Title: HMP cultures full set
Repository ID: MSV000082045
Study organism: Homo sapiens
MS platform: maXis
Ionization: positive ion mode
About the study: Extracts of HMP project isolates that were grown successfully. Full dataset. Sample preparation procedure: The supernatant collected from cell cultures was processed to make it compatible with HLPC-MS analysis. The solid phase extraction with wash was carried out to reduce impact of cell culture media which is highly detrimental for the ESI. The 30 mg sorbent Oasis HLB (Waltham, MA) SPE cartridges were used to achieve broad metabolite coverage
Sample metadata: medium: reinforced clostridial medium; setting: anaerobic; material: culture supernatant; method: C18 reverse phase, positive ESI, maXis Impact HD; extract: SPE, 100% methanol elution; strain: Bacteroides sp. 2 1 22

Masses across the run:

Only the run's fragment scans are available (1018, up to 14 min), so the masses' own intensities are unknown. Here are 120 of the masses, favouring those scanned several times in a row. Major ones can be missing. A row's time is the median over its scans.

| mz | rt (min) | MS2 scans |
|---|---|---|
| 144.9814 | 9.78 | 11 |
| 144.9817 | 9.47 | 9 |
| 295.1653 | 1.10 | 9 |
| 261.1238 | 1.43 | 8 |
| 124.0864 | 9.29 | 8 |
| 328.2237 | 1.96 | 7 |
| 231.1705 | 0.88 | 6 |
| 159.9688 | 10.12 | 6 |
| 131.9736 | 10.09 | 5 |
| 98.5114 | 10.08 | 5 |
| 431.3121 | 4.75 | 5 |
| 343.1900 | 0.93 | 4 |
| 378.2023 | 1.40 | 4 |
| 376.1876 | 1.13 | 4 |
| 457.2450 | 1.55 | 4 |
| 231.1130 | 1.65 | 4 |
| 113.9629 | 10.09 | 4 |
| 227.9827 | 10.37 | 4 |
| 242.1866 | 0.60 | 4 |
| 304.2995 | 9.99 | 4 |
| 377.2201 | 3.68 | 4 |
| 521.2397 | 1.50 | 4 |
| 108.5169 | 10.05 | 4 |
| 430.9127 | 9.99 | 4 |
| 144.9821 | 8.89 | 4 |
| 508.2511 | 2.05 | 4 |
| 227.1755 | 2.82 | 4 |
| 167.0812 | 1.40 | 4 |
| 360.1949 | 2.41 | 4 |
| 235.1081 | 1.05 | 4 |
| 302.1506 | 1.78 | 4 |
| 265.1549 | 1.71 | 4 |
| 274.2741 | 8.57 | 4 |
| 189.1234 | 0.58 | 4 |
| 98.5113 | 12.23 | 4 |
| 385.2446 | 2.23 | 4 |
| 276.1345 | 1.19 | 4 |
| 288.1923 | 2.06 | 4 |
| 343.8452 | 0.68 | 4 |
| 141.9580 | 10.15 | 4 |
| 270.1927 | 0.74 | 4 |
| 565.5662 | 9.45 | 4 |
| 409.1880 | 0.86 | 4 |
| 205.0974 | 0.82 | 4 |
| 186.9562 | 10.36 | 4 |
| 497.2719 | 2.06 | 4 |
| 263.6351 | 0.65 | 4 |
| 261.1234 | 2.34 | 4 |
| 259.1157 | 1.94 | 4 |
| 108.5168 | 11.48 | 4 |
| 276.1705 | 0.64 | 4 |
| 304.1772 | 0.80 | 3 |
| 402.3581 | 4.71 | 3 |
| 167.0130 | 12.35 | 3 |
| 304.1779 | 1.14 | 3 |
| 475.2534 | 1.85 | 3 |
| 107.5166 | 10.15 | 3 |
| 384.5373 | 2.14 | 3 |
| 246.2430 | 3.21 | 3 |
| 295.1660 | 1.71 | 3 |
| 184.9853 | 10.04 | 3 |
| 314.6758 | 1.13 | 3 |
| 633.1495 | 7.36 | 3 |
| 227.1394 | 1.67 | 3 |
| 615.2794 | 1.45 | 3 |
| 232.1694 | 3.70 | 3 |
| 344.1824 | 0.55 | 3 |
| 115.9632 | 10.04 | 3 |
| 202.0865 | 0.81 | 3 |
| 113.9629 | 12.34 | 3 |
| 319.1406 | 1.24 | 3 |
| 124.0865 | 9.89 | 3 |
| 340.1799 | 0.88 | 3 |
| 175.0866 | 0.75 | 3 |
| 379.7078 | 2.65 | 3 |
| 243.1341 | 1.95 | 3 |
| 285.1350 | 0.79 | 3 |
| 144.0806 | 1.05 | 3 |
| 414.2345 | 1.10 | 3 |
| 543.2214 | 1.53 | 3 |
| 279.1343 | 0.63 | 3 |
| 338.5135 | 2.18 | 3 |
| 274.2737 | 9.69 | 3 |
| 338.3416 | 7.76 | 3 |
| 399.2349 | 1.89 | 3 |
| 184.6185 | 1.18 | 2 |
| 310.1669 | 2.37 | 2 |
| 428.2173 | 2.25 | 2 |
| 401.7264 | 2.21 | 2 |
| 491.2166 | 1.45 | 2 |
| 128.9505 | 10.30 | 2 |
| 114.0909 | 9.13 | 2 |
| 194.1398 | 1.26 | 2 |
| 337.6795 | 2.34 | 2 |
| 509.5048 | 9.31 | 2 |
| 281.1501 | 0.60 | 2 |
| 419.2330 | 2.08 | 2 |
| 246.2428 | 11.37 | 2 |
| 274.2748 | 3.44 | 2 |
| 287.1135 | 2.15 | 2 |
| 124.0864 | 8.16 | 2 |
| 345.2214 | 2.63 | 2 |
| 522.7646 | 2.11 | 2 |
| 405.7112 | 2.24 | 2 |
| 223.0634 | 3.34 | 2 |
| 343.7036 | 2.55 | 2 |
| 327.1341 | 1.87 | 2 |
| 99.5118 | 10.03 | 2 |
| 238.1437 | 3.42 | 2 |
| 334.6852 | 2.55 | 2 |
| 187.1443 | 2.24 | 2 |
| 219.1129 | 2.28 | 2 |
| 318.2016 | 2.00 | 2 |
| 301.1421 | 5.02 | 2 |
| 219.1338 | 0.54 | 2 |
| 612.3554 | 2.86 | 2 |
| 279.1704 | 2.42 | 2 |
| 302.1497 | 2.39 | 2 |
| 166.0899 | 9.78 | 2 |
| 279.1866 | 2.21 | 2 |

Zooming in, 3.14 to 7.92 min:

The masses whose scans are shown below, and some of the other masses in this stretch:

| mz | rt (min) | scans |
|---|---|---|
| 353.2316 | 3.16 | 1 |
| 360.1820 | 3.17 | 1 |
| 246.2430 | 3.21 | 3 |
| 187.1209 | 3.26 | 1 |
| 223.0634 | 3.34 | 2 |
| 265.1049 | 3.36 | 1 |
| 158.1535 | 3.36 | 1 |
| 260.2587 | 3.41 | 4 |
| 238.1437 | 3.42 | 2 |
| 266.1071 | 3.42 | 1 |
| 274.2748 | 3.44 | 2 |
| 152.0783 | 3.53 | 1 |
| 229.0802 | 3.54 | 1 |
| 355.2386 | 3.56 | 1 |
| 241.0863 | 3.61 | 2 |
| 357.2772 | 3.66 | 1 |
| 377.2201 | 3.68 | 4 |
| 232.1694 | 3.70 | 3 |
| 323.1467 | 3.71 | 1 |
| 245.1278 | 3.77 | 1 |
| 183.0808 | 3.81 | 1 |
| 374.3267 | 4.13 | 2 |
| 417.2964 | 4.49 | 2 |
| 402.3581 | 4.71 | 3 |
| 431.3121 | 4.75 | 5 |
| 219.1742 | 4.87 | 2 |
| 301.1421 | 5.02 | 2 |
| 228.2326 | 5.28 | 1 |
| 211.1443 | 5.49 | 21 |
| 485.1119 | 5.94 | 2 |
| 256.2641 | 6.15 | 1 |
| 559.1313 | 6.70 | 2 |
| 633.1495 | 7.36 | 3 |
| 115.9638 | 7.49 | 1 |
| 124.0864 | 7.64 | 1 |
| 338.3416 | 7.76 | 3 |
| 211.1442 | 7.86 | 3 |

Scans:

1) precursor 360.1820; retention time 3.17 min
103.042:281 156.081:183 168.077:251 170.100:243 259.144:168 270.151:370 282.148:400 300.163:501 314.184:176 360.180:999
Ion formula probably C20H26NO5+. A better scan would help confirm this.

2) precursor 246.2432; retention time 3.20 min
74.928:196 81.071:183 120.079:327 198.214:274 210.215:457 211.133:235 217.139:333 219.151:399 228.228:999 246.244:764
Ion formula probably C14H32NO2+.

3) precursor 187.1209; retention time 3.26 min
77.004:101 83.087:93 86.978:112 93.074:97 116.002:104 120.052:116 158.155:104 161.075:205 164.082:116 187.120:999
Composition C10H16N2Na+; not identified further. Another ion of the same compound would help confirm this.

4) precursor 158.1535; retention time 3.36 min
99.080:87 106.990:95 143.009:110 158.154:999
Ion formula probably C9H20NO+.

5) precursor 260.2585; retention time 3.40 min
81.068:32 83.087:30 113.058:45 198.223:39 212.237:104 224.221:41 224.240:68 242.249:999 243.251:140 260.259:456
Ion C15H34NO2+, likely [M+H]+ of C15H33NO2; structure open. A better scan would help confirm this. Estimated probability 0.74.
Fragment ions:
212.237 C14H30N+ (loss of CH4O2)
242.249 C15H32NO+ (loss of H2O)
260.259 C15H34NO2+ precursor

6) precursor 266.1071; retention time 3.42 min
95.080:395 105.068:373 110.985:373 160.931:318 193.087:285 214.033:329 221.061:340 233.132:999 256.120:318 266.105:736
No formula scored well. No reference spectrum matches.

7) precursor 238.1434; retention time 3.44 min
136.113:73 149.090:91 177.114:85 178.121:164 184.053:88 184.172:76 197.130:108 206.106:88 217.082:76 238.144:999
Ion formula probably C13H20NO3+.

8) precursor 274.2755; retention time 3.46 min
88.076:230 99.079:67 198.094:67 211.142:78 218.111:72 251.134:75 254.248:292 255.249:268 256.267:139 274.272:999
Ion formula probably C16H36NO2+. A better scan would help confirm this.

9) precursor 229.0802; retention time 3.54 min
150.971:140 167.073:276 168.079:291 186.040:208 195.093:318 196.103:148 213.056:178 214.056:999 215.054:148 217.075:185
No formula scored well. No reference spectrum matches.

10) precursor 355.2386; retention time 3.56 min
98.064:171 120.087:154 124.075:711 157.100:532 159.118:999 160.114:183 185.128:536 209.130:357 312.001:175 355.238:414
Ion formula probably C22H31N2O2+.

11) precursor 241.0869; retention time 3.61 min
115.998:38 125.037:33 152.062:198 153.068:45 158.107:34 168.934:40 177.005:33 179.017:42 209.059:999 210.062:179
[M+H]+ of C15H12O3, probably Methyl 2-benzoylbenzoate, COC(=O)c1ccccc1C(=O)c1ccccc1. Estimated probability 0.72. Likely class: Benzene and substituted derivatives. A better scan would help confirm this.
Possible structures for C15H12O3 [M+H]+ (probability):
Methyl 2-benzoylbenzoate, COC(=O)c1ccccc1C(=O)c1ccccc1 0.72
none of these 0.28
Fragment ions:
152.062 C12H8+•
209.059 C14H9O2+ (loss of CH4O)

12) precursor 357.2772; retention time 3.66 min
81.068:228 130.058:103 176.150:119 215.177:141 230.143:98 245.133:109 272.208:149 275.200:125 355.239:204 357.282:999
No formula scored well. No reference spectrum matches.

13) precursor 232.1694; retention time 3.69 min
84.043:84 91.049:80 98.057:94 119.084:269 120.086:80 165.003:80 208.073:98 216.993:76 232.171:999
Ion formula probably C15H22NO+.

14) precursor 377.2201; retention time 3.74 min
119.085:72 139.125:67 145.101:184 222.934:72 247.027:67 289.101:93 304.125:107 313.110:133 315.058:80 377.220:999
Ion formula probably C22H30N2NaO2+. Another ion of the same compound would help confirm this.

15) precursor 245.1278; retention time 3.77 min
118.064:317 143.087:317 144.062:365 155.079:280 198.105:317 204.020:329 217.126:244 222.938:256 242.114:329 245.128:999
Ion formula probably C14H17N2O2+. A better scan would help confirm this.

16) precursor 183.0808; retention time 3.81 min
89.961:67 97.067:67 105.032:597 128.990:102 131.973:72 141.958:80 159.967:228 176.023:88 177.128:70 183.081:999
Tentatively Benzophenone, O=C(c1ccccc1)c1ccccc1 (C13H10O, [M+H]+).

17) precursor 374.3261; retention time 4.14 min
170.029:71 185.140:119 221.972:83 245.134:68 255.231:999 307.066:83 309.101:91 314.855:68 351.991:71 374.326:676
Ion formula probably C21H44NO4+. Estimated probability 0.75.
Fragment ions:
255.231 C16H31O2+
374.326 C21H44NO4+ precursor

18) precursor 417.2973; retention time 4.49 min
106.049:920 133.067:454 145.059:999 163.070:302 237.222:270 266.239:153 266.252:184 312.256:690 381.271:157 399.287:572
Composition C21H41N2O6+; not identified further. A better scan would help confirm this.

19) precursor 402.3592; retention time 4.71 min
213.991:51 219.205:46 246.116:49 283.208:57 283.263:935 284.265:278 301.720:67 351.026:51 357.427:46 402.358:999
[M]+ of C23H48NO4; a weak lead is 2-hexadecanoyloxyethyl-bis(2-hydroxyethyl)-methylazanium, CCCCCCCCCCCCCCCC(=O)OCC[N+](C)(CCO)CCO or something close to it. A better scan would help confirm this. Estimated probability 0.64.
Fragment ions:
283.263 C18H35O2+
402.358 C23H48NO4+ precursor

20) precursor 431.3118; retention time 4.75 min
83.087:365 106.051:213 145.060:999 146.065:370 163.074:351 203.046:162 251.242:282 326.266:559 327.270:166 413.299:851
Ion formula probably C22H43N2O6+.

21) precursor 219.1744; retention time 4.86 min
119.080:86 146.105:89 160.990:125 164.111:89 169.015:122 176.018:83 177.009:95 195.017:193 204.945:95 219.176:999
No formula scored well. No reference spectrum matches.

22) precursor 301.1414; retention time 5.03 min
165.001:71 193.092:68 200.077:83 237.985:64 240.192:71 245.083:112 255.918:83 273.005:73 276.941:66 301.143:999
Ion formula probably C16H22NaO4+. A better scan would help confirm this.

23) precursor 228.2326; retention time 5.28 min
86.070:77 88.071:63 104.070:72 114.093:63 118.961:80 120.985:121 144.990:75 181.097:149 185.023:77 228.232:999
Composition C14H30NO+; not identified further. A better scan would help confirm this.

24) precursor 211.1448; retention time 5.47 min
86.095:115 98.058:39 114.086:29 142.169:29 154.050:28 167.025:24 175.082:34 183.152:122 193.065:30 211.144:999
Composition C11H19N2O2+; not identified further. A better scan would help confirm this.

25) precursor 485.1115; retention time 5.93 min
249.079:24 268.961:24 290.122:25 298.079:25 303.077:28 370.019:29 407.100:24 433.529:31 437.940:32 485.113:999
Ion formula probably C23H21F3N2NaO3S+. Another ion of the same compound would help confirm this.

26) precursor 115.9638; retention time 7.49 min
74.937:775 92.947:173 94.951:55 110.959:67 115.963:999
Likely inorganic or metal-containing ion. A better scan would help confirm this. Estimated probability 0.70.

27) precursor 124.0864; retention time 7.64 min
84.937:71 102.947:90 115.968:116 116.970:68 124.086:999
Ion formula probably C6H10N3+.

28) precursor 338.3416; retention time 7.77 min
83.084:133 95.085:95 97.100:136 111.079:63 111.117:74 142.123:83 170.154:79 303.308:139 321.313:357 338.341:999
Tentatively the lipid FA 22:1 amide (C22H43NO, [M+H]+). Estimated probability 0.58.
Fragment ions:
83.084 C6H11+
95.085 C7H11+
97.100 C7H13+
111.079 C7H11O+
111.117 C8H15+
142.123 C8H16NO+
170.154 C10H20NO+
321.313 C22H41O+ (loss of NH3)
338.341 C22H44NO+ precursor

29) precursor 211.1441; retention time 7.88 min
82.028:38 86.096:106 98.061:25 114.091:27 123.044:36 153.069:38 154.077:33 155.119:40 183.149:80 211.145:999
Likely Cyclo(proline-leucine), CC(C)CC1NC(=O)C2CCCN2C1=O or a close isomer (C11H18N2O2, [M+H]+). Estimated probability 0.78. Likely class: Carboxylic acids and derivatives.
Fragment ions:
82.028 C4H4NO+
86.096 C5H12N+
98.061 C5H8NO+
114.091 C6H12NO+ (loss of C5H7NO)
123.044 C7H7O2+ (loss of C4H12N2)
155.119 C8H15N2O+ (loss of C3H4O)
183.149 C10H19N2O+ (loss of CO)
211.145 C11H19N2O2+ precursor

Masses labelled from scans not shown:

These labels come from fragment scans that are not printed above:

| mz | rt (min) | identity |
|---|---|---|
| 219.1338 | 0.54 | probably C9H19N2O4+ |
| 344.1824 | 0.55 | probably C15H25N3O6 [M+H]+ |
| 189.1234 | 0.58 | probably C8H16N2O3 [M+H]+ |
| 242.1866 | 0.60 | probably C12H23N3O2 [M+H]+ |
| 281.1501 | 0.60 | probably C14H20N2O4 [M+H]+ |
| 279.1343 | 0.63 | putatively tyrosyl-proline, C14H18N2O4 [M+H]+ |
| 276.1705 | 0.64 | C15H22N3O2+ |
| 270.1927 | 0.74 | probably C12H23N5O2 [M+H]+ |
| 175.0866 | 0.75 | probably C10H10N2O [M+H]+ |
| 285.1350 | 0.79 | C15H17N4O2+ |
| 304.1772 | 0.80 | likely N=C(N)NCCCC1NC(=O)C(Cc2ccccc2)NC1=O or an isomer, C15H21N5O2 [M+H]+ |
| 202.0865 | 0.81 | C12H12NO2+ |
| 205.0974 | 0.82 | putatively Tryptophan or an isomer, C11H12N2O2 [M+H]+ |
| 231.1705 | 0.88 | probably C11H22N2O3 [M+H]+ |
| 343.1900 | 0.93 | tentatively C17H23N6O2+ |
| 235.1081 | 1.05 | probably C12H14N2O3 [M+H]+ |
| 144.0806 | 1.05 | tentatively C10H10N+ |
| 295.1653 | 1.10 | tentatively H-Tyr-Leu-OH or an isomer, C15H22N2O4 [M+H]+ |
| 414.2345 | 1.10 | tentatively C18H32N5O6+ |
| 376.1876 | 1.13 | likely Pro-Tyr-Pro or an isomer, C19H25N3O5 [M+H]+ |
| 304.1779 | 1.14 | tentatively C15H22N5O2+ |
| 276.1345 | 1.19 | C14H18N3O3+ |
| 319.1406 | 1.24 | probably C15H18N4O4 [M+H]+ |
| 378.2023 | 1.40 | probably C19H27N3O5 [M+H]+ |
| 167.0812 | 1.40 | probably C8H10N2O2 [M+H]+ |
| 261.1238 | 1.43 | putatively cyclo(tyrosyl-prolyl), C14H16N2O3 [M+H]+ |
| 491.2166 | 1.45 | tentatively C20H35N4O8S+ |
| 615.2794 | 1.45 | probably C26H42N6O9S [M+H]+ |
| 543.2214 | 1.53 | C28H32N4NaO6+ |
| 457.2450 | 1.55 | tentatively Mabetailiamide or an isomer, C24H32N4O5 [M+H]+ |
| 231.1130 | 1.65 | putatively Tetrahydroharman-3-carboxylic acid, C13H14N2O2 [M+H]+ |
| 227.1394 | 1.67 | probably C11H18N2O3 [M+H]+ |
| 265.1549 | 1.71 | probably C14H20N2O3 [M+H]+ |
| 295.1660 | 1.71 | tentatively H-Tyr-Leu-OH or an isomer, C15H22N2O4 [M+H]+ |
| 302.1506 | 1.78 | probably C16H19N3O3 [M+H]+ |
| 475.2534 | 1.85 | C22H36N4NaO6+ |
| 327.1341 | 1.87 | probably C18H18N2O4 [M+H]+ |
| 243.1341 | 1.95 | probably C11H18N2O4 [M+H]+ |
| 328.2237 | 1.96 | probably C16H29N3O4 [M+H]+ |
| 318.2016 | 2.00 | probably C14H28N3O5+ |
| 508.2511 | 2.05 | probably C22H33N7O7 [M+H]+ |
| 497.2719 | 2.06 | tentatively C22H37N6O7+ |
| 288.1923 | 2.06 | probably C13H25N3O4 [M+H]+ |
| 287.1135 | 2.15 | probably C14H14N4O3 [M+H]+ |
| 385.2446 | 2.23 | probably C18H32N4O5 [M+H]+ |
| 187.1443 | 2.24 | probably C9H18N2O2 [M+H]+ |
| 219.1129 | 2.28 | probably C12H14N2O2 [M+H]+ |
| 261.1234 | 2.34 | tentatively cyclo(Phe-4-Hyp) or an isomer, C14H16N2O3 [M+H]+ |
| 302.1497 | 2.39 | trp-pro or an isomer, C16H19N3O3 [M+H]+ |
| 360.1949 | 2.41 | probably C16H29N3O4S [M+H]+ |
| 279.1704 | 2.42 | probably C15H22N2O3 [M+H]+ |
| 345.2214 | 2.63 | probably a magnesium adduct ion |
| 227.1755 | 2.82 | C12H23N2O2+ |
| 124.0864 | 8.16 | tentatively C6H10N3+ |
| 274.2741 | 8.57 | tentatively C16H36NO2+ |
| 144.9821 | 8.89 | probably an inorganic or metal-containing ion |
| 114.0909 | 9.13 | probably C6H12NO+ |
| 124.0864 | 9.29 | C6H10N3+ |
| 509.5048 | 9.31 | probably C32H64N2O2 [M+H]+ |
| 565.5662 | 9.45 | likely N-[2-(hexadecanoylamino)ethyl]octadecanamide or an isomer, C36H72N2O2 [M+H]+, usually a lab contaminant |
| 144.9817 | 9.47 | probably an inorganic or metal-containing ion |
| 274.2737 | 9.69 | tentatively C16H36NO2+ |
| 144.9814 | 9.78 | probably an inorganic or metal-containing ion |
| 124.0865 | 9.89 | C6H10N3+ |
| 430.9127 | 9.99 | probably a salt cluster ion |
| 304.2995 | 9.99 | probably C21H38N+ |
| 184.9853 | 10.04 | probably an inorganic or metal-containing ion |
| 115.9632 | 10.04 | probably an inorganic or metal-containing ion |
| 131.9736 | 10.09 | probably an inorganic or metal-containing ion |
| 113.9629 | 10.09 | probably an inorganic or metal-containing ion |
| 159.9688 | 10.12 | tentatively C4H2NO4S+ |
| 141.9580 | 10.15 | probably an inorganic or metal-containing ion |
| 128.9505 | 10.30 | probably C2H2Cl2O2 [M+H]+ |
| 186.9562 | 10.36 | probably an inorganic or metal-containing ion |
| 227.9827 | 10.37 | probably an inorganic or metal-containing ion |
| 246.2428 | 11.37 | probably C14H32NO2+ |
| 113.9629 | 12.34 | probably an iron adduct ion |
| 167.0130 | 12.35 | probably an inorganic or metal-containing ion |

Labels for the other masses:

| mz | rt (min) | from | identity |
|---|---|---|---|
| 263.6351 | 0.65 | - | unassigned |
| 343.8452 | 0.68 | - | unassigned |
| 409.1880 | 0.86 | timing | probably [2M+H]+ of the molecule that gives 205.0974 (putatively Tryptophan or an isomer) |
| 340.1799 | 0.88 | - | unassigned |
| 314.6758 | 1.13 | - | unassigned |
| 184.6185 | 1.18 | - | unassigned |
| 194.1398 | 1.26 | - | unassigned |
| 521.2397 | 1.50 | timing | probably [2M+H]+ of the molecule that gives 261.1238 (putatively cyclo(tyrosyl-prolyl)) |
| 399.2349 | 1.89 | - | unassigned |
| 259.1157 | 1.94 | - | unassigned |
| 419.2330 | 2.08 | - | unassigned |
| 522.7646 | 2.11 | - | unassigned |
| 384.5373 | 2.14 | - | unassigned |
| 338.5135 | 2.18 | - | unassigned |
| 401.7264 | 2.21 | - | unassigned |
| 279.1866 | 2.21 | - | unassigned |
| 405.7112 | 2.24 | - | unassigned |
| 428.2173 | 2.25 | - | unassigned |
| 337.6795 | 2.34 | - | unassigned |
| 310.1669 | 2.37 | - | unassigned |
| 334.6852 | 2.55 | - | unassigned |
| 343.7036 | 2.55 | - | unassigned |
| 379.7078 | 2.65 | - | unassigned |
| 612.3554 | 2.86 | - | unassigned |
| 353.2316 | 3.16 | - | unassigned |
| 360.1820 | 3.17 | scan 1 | tentatively C20H26NO5+ |
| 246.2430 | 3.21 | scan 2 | tentatively C14H32NO2+ |
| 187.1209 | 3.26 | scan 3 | probably C10H16N2Na+ |
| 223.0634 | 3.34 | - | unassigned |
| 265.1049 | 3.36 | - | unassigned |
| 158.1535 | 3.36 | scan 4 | tentatively C9H20NO+ |
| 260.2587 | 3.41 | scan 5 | probably C15H33NO2 [M+H]+ |
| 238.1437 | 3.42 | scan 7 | tentatively C13H20NO3+ |
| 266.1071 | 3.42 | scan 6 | unassigned |
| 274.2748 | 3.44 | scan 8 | tentatively C16H36NO2+ |
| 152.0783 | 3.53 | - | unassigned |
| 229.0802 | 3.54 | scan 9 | unassigned |
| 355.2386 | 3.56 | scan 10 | tentatively C22H31N2O2+ |
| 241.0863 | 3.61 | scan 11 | likely Methyl 2-benzoylbenzoate, C15H12O3 [M+H]+, usually a lab contaminant |
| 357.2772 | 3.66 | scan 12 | unassigned |
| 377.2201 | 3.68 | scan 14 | tentatively C22H30N2NaO2+ |
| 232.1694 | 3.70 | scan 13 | tentatively C15H22NO+ |
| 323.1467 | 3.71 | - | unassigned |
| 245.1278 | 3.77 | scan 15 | tentatively C14H17N2O2+ |
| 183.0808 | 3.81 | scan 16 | tentatively Benzophenone, C13H10O [M+H]+, usually a lab contaminant |
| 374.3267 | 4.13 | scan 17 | tentatively C21H44NO4+ |
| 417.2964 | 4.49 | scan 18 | probably C21H41N2O6+ |
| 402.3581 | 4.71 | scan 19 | tentatively 2-hexadecanoyloxyethyl-bis(2-hydroxyethyl)-methylazanium or an isomer, C23H48NO4 [M]+, usually a lab contaminant |
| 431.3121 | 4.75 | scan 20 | tentatively C22H43N2O6+ |
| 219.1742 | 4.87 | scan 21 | unassigned |
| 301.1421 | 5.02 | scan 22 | tentatively C16H22NaO4+ |
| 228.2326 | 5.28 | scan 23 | probably C14H30NO+ |
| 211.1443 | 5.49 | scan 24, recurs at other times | probably C11H19N2O2+ (perhaps background, or a peak's tail) |
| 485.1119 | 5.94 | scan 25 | tentatively C23H21F3N2NaO3S+ |
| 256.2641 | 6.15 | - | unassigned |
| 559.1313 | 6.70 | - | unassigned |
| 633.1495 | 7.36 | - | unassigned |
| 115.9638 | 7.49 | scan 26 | probably an inorganic or metal-containing ion |
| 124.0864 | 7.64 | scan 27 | tentatively C6H10N3+ |
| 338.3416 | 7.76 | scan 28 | tentatively FA 22:1 amide, C22H43NO [M+H]+, usually a lab contaminant |
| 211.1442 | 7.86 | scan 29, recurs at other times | likely Cyclo(proline-leucine) or an isomer, C11H18N2O2 [M+H]+ (perhaps background, or a peak's tail) |
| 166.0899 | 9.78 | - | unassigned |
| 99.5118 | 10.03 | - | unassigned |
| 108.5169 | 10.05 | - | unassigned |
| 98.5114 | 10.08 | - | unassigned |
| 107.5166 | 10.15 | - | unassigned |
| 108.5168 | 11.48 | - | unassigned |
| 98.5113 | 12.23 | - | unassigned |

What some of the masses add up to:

- At 0.82 min, 2 masses probably come from one molecule, putatively Tryptophan or an isomer (C11H12N2O2): 205.0974 [M+H]+ and 409.1880 [2M+H]+.
- At 1.43 min, 2 masses probably come from one molecule, putatively cyclo(tyrosyl-prolyl) (C14H16N2O3): 261.1238 [M+H]+ and 521.2397 [2M+H]+.